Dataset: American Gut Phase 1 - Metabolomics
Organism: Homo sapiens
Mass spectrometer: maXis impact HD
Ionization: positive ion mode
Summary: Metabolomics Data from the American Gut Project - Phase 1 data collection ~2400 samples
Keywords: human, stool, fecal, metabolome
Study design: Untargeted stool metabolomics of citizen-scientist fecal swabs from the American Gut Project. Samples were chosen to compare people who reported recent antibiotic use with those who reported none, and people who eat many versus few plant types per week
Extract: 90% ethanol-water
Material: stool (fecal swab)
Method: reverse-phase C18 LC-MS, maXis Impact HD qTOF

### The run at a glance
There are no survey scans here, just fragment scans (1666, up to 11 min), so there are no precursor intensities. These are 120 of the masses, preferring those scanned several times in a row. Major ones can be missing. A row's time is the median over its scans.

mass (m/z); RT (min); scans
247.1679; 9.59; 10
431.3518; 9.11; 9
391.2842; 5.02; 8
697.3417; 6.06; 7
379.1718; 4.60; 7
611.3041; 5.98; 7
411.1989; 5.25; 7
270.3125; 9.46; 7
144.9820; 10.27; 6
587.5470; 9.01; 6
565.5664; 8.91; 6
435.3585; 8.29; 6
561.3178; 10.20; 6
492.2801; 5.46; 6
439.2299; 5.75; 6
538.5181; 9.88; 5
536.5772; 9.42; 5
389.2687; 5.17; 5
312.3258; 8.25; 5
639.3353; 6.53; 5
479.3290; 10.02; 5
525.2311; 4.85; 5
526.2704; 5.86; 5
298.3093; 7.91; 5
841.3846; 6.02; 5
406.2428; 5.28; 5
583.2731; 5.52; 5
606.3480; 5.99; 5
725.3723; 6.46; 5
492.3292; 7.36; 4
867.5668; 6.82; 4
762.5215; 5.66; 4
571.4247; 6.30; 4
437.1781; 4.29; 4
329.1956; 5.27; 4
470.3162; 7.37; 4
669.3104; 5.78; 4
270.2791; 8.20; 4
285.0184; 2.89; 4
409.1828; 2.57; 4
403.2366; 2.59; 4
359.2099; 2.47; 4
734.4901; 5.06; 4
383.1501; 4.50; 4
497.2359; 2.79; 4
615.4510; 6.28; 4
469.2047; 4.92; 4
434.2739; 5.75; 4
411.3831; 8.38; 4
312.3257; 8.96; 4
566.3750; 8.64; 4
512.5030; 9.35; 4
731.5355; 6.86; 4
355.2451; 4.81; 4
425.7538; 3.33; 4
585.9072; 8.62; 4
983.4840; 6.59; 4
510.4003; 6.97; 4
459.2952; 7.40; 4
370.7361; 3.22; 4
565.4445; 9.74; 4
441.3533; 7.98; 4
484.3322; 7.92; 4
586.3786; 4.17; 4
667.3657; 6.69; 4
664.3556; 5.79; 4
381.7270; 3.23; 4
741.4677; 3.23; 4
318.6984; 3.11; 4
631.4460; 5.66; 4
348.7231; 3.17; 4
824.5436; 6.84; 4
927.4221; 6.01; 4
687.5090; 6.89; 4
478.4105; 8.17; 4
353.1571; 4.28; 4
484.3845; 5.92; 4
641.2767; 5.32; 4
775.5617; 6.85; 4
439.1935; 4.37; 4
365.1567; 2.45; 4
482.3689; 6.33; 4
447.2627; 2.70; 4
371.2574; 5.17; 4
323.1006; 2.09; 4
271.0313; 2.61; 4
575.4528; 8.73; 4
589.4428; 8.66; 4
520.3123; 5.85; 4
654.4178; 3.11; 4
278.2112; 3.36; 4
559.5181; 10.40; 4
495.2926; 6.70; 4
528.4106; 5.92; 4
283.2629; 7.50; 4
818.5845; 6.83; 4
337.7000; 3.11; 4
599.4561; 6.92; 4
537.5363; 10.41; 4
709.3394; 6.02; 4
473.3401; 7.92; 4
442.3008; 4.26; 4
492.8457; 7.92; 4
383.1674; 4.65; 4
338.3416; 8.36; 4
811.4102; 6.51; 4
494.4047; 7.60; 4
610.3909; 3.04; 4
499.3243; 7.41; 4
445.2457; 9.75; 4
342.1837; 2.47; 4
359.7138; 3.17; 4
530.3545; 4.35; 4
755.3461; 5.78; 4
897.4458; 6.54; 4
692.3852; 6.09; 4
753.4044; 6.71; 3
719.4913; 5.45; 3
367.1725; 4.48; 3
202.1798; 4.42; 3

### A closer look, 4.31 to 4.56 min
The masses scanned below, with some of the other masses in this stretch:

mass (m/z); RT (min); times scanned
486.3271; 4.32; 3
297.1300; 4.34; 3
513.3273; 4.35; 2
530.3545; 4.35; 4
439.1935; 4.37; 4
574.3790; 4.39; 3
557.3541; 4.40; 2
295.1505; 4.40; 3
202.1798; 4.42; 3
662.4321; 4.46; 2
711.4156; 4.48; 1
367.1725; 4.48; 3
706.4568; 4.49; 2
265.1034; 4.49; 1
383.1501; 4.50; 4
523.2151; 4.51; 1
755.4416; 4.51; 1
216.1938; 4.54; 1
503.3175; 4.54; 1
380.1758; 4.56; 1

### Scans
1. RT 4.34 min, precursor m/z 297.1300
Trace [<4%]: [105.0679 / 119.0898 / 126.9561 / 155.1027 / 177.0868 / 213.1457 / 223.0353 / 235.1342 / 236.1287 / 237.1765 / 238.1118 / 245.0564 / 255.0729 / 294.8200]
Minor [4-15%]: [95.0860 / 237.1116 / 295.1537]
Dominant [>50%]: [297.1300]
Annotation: Ion formula C13H22NaO6+; adduct and structure open. A better scan would help confirm this.

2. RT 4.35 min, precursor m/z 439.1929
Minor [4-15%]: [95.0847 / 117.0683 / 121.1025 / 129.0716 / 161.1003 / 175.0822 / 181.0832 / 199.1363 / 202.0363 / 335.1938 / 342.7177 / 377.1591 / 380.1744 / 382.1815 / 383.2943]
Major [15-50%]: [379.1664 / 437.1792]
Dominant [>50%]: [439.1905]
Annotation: Ion formula probably C20H32NaO9+. A better scan would help confirm this.

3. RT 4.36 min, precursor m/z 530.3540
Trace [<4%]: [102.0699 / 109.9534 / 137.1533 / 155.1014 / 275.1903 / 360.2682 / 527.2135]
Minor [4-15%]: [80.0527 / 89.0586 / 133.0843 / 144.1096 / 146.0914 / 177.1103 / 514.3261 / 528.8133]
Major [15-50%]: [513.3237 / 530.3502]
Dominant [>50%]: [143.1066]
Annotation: C24H52NO11+; most likely C24H48O11 as [M+NH4]+. No structure assigned. A better scan would help confirm this.
Annotated peaks: 89.0586 = C4H9O2+ | 143.1066 = C8H15O2+ | 513.3237 = C24H49O11+ | 530.3502 = C24H52NO11+ (precursor)
Chance of each structure for C24H48O11 [M+NH4]+: CCCCCC(=O)OCCOCCOCCOCCOCCOCCOCCOCCOCCO, p=39% | CCC(C)CC(=O)OCCOCCOCCOCCOCCOCCOCCOCCOCCO (in silico), p=6% | other, p=55%

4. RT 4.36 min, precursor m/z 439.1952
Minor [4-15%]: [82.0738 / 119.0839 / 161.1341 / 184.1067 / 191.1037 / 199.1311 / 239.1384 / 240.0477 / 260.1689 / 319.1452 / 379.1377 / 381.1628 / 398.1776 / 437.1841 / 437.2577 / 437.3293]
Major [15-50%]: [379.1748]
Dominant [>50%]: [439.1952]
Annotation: Ion formula probably C20H32NaO9+. A better scan would help confirm this.

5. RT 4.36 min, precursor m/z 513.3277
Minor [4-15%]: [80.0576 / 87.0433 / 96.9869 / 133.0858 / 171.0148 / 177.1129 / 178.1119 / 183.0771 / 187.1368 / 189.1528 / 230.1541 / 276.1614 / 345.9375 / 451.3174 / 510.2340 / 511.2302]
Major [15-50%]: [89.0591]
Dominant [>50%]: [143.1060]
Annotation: Elutes with scan 3, and together they fit one molecule, C24H48O11, as [M+NH4]+ there and [M+H]+ here. That would make the ion C24H49O11+.
Annotated peaks: 87.0433 = C4H7O2+ | 89.0591 = C4H9O2+ | 133.0858 = C6H13O3+ | 143.1060 = C8H15O2+

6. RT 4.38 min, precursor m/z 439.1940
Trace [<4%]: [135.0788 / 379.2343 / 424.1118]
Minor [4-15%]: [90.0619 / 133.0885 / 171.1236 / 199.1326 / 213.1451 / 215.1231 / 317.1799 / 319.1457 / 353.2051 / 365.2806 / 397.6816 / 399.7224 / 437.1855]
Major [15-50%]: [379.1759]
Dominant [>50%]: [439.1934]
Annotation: Ion formula probably C20H32NaO9+. A better scan would help confirm this.

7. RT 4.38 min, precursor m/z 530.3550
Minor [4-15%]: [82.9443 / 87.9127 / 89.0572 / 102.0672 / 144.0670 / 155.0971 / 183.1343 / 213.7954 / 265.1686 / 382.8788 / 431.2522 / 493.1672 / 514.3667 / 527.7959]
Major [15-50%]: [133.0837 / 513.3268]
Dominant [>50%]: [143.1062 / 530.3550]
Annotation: Tentatively CCCCCC(=O)OCCOCCOCCOCCOCCOCCOCCOCCOCCO (C24H48O11, [M+NH4]+). A better scan would help confirm this.
Annotated peaks: 143.1062 = C8H15O2+ | 513.3268 = C24H49O11+ | 530.3550 = C24H52NO11+ (precursor)
Chance of each structure for C24H48O11 [M+NH4]+: CCCCCC(=O)OCCOCCOCCOCCOCCOCCOCCOCCOCCO, p=65% | other, p=35%

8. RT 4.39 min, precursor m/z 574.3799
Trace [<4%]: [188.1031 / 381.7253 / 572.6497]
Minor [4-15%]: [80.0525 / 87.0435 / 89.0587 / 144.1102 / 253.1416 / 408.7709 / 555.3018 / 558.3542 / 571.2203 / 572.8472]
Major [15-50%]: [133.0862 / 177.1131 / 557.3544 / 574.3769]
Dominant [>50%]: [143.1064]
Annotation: Tentatively CCCCCC(=O)OCCOCCOCCOCCOCCOCCOCCOCCOCCOCCO (C26H52O12, [M+NH4]+). Likely class: Fatty Acyls.
Annotated peaks: 87.0435 = C4H7O2+ | 89.0587 = C4H9O2+ | 133.0862 = C6H13O3+ | 143.1064 = C8H15O2+ | 253.1416 = C14H21O4+ | 557.3544 = C26H53O12+ | 574.3769 = C26H56NO12+ (precursor)
Chance of each structure for C26H52O12 [M+NH4]+: CCCCCC(=O)OCCOCCOCCOCCOCCOCCOCCOCCOCCOCCO, p=67% | CCC(C)(C)C(=O)OCCOCCOCCOCCOCCOCCOCCOCCOCCOCCO, p=4% | other, p=29%

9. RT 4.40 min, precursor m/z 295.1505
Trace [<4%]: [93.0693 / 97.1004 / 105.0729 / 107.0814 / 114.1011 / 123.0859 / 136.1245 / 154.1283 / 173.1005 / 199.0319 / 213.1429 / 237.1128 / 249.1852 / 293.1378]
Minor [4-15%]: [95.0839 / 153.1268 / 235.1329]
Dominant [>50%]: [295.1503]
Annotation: Ion formula probably C14H24NaO5+. A better scan would help confirm this.

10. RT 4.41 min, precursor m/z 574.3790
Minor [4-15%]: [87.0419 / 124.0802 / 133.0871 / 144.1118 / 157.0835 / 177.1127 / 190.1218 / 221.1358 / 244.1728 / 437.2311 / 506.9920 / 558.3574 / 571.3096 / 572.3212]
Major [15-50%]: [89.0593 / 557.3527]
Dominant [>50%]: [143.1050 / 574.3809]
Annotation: Ion formula C26H56NO12+; adduct and structure open. A better scan would help confirm this. Much of the strong signal is not assigned to this ion.

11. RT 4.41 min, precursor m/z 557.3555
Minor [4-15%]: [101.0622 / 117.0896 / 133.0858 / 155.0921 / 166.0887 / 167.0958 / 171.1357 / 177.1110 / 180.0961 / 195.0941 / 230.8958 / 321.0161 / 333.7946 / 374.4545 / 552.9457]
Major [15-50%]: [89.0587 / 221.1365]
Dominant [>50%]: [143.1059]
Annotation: Comes out with scan 8, and together they fit one molecule, C26H52O12, as [M+NH4]+ there and [M+H]+ here. The ion is then C26H53O12+.
Annotated peaks: 89.0587 = C4H9O2+ | 133.0858 = C6H13O3+ | 143.1059 = C8H15O2+ | 221.1365 = C10H21O5+

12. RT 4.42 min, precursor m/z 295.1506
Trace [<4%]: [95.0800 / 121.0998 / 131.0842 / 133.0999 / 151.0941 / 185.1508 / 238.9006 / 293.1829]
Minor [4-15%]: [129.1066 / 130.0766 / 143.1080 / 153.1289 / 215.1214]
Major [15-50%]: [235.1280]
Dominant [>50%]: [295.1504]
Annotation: Ion formula C14H24NaO5+; adduct and structure open. A better scan would help confirm this.

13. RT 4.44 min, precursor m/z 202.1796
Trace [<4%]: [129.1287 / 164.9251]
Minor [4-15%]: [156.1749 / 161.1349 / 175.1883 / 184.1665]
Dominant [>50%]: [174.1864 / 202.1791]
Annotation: Ion formula C11H24NO2+; adduct and structure open. A better scan would help confirm this.

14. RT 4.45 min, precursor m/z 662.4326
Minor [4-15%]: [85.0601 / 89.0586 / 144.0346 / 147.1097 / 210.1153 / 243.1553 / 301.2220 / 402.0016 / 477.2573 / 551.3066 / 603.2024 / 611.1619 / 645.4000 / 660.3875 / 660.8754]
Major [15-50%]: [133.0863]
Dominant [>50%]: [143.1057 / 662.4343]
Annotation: Ion formula probably C30H64NO14+.
Annotated peaks: 89.0586 = C4H9O2+ | 133.0863 = C6H13O3+ | 143.1057 = C8H15O2+ | 662.4343 = C30H64NO14+ (precursor)

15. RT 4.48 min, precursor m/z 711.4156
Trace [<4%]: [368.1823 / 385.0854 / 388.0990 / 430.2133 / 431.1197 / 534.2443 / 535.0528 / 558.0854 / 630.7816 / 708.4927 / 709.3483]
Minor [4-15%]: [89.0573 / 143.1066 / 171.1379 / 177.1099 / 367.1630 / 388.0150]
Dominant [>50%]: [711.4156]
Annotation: Ion formula probably C32H64NaO15+. This ion alone may not settle the call.

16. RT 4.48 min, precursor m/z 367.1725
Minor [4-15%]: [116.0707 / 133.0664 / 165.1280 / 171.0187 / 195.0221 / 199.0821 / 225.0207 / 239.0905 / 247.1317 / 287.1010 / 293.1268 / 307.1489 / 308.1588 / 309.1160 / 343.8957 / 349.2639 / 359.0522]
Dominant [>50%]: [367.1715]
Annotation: Ion formula probably C17H28NaO7+. A better scan would help confirm this.

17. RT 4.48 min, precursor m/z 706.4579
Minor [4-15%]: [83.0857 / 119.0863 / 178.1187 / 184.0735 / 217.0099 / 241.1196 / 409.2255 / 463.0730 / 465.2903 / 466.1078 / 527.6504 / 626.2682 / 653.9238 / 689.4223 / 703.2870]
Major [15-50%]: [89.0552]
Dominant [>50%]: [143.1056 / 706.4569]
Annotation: Ion formula probably C32H68NO15+. A better scan would help confirm this.

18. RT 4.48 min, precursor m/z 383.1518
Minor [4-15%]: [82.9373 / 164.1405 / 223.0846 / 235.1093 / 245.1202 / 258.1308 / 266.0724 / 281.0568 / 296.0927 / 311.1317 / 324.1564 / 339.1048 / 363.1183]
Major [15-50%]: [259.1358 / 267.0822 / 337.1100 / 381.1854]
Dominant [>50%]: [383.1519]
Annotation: C22H24ClN2O2+; most likely C22H23ClN2O2 as [M+H]+. No structure assigned.

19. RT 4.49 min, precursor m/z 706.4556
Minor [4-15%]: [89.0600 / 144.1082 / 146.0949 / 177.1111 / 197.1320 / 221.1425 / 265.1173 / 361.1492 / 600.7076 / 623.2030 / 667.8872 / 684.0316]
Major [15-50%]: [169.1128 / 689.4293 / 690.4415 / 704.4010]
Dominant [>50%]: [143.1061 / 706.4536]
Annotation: Ion formula probably C32H68NO15+. A better scan would help confirm this.

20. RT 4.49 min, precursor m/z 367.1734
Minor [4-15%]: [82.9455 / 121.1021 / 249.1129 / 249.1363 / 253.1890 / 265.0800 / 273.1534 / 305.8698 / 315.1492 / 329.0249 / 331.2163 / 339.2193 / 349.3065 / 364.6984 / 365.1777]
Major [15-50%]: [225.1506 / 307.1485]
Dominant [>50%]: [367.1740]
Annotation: Ion formula probably C17H28NaO7+. A better scan would help confirm this.

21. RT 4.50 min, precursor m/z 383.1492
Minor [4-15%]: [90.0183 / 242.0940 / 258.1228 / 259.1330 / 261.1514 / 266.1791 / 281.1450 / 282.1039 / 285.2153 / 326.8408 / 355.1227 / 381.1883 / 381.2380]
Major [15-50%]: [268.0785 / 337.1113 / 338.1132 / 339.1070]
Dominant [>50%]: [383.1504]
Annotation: Ion formula C22H24ClN2O2+; adduct and structure open. A better scan would help confirm this.

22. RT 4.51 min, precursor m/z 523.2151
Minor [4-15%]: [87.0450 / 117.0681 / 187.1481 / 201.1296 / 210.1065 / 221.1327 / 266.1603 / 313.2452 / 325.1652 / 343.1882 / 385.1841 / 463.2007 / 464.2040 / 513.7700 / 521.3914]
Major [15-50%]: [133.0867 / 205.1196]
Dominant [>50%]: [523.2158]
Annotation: Ion formula probably C24H36NaO11+. A better scan would help confirm this.

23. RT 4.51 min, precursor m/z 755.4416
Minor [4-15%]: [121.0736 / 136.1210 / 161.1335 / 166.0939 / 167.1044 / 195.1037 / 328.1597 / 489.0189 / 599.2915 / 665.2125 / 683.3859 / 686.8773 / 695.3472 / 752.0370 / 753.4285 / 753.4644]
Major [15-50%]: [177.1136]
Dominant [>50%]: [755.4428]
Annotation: Ion formula probably C34H68NaO16+. This ion alone may not settle the call.

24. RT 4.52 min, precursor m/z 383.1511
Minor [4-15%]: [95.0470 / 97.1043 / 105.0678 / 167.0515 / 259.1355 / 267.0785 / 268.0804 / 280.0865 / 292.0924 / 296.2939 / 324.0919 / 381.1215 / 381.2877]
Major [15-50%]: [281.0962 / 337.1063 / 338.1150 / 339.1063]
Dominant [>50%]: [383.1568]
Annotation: No confident formula. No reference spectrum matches.

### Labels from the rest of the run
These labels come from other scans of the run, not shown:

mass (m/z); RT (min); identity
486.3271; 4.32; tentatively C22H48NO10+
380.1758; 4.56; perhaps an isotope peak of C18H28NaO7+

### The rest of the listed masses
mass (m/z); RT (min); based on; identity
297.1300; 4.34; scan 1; probably C13H22NaO6+
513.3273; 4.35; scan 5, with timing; probably [M+H]+ of the molecule that gives 530.3545 (tentatively CCCCCC(=O)OCCOCCOCCOCCOCCOCCOCCOCCOCCO), usually a lab contaminant
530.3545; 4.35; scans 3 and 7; tentatively CCCCCC(=O)OCCOCCOCCOCCOCCOCCOCCOCCOCCO, C24H48O11 [M+NH4]+, usually a lab contaminant
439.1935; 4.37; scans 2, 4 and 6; tentatively C20H32NaO9+
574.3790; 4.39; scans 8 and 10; tentatively CCCCCC(=O)OCCOCCOCCOCCOCCOCCOCCOCCOCCOCCO, C26H52O12 [M+NH4]+, usually a lab contaminant
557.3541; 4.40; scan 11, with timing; probably [M+H]+ of the molecule that gives 574.3790 (tentatively CCCCCC(=O)OCCOCCOCCOCCOCCOCCOCCOCCOCCOCCO), usually a lab contaminant
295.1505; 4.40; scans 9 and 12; tentatively C14H24NaO5+
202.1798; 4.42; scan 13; probably C11H24NO2+
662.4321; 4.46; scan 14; tentatively C30H64NO14+
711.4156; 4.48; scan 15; tentatively C32H64NaO15+
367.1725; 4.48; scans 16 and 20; tentatively C17H28NaO7+
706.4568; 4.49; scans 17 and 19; tentatively C32H68NO15+
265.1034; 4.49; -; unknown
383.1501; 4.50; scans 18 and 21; probably C22H23ClN2O2 [M+H]+
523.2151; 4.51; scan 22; tentatively C24H36NaO11+
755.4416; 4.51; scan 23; tentatively C34H68NaO16+
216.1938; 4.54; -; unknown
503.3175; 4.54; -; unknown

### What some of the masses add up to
- At 4.35 min, 2 masses probably come from one molecule, tentatively CCCCCC(=O)OCCOCCOCCOCCOCCOCCOCCOCCOCCO (C24H48O11), usually a lab contaminant: 530.3545 [M+NH4]+ and 513.3273 [M+H]+.
- At 4.39 min, 2 masses probably come from one molecule, tentatively CCCCCC(=O)OCCOCCOCCOCCOCCOCCOCCOCCOCCOCCO (C26H52O12), usually a lab contaminant: 574.3790 [M+NH4]+ and 557.3541 [M+H]+.